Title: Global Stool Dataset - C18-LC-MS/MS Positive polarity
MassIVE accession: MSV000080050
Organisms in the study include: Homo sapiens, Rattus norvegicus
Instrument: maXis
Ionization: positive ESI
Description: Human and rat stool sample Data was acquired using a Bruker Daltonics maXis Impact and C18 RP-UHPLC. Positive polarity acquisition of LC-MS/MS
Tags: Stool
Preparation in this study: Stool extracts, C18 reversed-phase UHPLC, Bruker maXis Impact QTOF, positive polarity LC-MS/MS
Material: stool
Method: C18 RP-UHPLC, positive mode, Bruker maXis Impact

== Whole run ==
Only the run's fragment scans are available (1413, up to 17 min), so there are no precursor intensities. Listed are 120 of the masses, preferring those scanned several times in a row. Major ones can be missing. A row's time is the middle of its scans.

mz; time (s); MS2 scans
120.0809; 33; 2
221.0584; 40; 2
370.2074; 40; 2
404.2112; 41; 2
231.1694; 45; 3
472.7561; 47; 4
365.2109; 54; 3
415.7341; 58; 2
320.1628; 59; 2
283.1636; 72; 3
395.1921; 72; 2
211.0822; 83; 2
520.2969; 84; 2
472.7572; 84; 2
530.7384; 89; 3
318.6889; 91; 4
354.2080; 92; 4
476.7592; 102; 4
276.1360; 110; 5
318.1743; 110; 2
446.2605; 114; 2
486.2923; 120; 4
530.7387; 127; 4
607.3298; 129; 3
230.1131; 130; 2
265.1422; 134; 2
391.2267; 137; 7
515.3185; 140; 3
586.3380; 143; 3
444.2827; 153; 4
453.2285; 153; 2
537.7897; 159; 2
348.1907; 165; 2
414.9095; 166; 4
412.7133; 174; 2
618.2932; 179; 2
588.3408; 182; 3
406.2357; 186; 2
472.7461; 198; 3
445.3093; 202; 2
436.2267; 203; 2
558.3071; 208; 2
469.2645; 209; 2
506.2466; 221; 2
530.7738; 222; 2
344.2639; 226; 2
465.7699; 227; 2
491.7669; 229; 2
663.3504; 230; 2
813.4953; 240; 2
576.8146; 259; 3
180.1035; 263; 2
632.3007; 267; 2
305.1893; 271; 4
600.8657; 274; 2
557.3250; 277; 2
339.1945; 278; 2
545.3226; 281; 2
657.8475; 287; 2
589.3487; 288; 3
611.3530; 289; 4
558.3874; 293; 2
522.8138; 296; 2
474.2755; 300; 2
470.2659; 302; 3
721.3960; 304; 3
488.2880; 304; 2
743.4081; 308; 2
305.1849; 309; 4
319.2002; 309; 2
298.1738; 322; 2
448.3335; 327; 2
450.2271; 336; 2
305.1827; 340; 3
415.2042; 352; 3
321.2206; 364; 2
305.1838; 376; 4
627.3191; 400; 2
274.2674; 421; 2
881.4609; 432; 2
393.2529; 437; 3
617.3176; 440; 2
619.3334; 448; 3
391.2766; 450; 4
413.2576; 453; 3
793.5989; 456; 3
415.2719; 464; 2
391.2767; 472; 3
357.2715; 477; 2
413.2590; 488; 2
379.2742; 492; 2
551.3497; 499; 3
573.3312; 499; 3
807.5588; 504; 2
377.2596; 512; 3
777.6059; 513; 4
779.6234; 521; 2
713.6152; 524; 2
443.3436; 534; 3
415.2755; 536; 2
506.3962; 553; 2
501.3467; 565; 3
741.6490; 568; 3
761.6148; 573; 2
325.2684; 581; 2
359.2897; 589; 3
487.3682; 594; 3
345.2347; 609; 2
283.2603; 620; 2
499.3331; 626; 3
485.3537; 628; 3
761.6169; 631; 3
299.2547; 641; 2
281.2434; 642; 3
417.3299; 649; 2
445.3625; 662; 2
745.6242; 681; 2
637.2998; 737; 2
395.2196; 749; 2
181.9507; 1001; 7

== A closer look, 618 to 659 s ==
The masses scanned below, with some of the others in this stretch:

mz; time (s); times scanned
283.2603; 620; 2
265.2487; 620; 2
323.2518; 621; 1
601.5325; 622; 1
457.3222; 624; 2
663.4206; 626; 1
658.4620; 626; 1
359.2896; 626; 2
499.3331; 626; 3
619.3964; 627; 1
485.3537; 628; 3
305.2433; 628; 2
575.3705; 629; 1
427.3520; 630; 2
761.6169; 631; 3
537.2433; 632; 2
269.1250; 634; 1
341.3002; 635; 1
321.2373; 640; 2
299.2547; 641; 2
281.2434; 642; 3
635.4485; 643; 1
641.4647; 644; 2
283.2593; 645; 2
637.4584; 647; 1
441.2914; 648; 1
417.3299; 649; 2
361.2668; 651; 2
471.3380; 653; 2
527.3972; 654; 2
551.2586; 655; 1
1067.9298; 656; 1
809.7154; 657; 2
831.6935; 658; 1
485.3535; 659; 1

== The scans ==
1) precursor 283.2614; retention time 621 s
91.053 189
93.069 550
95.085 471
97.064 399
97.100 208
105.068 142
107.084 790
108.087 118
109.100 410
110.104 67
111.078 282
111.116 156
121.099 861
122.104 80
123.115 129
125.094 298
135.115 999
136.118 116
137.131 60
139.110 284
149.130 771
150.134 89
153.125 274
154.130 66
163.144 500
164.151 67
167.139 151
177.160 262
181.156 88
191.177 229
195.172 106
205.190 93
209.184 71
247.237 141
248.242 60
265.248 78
Ion C18H35O2+, likely [M+H]+ of C18H34O2; structure open. Some main peaks are unassigned, so the spectrum may be mixed.

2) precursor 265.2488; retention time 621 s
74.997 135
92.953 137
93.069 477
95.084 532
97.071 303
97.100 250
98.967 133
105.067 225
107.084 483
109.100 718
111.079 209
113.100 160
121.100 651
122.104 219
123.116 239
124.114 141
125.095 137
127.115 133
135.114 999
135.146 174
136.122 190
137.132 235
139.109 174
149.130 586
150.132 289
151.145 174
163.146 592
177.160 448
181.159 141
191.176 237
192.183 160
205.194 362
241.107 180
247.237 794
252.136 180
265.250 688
Comes out with scan 1, and together they fit one molecule, C18H34O2, as [M+H]+ there and [M+H-H2O]+ here. Going by this scan only: Ion formula probably C16H34NaO+. This ion alone may not settle the call.

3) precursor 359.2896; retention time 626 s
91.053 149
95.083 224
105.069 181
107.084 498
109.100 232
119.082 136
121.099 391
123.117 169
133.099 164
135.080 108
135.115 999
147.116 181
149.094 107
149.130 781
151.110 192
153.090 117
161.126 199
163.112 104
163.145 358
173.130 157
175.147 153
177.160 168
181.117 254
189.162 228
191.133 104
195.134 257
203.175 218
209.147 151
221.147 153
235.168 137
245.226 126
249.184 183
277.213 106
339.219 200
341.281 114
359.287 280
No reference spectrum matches. No formula scored well. Fragments with one fitting formula: 147.116 C11H15+, 123.117 C9H15+.

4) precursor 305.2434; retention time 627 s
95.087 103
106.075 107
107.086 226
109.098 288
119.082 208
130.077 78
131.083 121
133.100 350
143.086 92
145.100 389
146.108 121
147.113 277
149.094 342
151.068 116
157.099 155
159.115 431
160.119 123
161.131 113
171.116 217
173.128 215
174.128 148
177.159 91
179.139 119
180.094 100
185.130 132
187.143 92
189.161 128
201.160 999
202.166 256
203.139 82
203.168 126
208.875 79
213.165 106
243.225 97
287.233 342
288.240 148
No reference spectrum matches. No formula scored well. Precursor loses H2O to 287.233. Fragments with one fitting formula: 95.087 C7H11+.

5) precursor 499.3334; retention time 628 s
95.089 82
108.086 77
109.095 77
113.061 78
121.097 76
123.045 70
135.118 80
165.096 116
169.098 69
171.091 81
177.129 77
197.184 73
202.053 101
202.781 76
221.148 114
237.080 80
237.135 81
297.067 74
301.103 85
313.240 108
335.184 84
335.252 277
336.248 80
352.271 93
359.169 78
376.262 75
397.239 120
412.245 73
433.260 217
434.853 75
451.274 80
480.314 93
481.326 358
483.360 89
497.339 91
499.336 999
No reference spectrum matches. No formula scored well. Fragments with one fitting formula: 123.045 C7H7O2+, 113.061 C6H9O2+.

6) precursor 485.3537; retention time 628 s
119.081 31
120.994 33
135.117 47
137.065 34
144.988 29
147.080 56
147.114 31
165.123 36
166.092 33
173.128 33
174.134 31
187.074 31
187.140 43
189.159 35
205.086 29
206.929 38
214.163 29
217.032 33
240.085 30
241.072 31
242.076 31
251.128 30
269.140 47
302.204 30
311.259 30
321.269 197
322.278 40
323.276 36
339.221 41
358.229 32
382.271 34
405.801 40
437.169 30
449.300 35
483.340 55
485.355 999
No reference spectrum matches. No formula scored well. Fragments with one fitting formula: 174.134 C6H16N5O+, 135.117 C10H15+.

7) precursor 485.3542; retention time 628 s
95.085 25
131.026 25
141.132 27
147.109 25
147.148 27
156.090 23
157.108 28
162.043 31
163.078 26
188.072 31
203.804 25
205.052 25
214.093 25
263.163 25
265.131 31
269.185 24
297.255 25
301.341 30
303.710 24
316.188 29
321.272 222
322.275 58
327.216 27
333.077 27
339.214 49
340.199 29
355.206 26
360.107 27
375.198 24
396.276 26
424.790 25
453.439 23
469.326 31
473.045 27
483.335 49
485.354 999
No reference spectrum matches. No formula scored well. Fragments with one fitting formula: 147.148 C7H19N2O+, 95.085 C7H11+.

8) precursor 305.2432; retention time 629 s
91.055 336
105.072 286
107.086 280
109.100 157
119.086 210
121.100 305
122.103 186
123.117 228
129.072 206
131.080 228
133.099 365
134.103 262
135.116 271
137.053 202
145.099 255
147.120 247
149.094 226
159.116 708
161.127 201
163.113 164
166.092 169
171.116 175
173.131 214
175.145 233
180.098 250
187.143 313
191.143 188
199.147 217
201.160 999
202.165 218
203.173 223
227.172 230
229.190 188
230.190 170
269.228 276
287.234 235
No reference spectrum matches. No formula scored well. Precursor loses H2O to 287.234. Fragments with one fitting formula: 131.080 C5H11N2O2+, 123.117 C9H15+, 91.055 C7H7+.

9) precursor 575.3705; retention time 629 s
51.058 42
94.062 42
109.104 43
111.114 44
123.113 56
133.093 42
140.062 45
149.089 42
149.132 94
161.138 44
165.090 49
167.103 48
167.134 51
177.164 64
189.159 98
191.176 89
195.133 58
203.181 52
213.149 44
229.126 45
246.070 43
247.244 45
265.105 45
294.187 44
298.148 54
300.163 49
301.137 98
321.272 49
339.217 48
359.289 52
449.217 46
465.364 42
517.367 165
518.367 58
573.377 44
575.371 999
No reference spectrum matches. No formula scored well. Fragments with one fitting formula: 161.138 C6H17N4O+, 149.132 C11H17+.

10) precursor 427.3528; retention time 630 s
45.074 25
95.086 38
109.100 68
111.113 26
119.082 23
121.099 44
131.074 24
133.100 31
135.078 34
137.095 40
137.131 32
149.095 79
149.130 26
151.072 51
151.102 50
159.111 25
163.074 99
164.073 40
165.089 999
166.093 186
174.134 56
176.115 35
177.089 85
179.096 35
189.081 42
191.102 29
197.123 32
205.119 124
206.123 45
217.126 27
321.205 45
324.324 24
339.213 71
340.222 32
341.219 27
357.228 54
Ion formula probably C29H47O2+. A better scan would help confirm this. Some main peaks are unassigned, so the spectrum may be mixed.

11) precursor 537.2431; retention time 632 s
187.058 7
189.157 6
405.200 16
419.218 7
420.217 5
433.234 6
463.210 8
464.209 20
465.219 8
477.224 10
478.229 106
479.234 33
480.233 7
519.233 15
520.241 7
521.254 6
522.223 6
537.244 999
Formula only (level 4): C25H29FN10O3, [M+H]+.
Fragment ions: 537.244 precursor | 519.233 C25H28FN10O2+ loss of H2O | 478.229 C23H28N9O3+ loss of C2H2FN | 477.224 C23H26FN10O+ loss of C2H4O2 | 405.200 C22H25N6O2+ loss of C3H5FN4O

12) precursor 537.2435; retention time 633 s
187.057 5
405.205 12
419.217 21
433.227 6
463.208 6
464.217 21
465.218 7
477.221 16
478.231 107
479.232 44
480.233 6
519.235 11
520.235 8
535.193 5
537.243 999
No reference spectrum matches. No formula scored well. Precursor loses H2O to 519.235, C2H4O2 to 477.221.

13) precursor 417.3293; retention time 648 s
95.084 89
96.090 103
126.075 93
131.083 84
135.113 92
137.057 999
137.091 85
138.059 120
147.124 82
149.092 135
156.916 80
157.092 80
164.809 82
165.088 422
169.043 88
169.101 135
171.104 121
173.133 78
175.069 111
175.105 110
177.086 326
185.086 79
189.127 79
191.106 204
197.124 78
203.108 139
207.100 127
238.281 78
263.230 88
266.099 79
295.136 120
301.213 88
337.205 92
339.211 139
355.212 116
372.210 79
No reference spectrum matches. No formula scored well. Fragments with one fitting formula: 173.133 C13H17+, 169.101 C13H13+, 147.124 C5H15N4O+.

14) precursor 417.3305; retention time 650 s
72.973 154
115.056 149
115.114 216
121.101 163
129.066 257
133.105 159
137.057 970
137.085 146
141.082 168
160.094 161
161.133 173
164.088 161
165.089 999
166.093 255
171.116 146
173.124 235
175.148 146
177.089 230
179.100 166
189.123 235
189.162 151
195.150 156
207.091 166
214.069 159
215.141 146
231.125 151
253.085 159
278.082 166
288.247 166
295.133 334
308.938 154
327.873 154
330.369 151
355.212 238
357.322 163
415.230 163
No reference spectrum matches. No formula scored well. Fragments with one fitting formula: 161.133 C12H17+, 121.101 C9H13+.

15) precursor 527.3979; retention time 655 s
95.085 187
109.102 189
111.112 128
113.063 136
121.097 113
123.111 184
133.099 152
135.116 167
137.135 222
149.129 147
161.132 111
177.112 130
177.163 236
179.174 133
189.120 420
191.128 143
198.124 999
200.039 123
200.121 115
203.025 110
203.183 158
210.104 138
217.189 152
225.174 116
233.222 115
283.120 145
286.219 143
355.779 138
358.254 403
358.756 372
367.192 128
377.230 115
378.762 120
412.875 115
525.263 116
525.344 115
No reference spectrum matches. No formula scored well. Fragments with one fitting formula: 161.132 C12H17+, 95.085 C7H11+.

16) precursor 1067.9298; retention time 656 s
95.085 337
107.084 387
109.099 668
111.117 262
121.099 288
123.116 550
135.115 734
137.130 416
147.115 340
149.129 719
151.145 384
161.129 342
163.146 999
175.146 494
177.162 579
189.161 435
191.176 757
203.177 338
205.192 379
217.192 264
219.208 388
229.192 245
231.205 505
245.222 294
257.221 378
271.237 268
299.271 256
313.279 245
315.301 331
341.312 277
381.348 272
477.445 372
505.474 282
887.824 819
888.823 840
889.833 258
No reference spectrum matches. No formula scored well. Fragments with one fitting formula: 123.116 C9H15+, 111.117 C8H15+.

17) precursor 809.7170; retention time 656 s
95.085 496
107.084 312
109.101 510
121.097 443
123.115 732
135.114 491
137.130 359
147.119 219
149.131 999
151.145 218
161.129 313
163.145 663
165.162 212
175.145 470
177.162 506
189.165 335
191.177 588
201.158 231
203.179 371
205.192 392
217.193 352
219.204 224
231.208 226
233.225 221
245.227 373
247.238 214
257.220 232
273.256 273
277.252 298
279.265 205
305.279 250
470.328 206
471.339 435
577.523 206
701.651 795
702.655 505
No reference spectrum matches. No formula scored well. Fragments with one fitting formula: 95.085 C7H11+.

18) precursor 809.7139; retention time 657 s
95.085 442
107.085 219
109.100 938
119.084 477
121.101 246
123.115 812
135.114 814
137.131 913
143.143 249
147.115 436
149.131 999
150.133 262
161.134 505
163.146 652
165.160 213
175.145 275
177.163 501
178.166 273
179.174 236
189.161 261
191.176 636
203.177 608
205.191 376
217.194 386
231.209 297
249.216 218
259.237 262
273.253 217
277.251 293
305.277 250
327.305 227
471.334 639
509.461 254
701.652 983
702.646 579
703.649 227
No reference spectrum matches. No formula scored well. Fragments with one fitting formula: 121.101 C9H13+, 107.085 C8H11+.

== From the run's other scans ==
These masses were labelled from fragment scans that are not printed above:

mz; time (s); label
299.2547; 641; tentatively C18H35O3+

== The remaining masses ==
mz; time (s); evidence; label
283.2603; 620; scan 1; probably C18H34O2 [M+H]+ (the spectrum may be mixed)
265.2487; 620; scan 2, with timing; tentatively C16H34NaO+, though it may just be [M+H-H2O]+ of the molecule that gives 283.2603 (C18H34O2)
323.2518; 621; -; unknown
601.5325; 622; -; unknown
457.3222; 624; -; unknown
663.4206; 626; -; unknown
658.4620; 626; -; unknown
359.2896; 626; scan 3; unknown
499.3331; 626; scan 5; unknown
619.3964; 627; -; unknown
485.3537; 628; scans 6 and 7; unknown
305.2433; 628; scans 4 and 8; unknown
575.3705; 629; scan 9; unknown
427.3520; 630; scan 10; tentatively C29H47O2+ (the spectrum may be mixed)
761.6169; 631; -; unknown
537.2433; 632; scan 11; probably C25H29FN10O3 [M+H]+
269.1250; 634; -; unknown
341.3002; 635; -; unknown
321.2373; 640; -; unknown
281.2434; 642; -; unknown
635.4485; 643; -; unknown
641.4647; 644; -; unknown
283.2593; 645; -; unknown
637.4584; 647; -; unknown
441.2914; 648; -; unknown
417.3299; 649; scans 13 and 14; unknown
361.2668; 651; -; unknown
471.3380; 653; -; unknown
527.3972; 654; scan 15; unknown
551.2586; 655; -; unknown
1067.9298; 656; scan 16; unknown
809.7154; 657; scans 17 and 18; unknown
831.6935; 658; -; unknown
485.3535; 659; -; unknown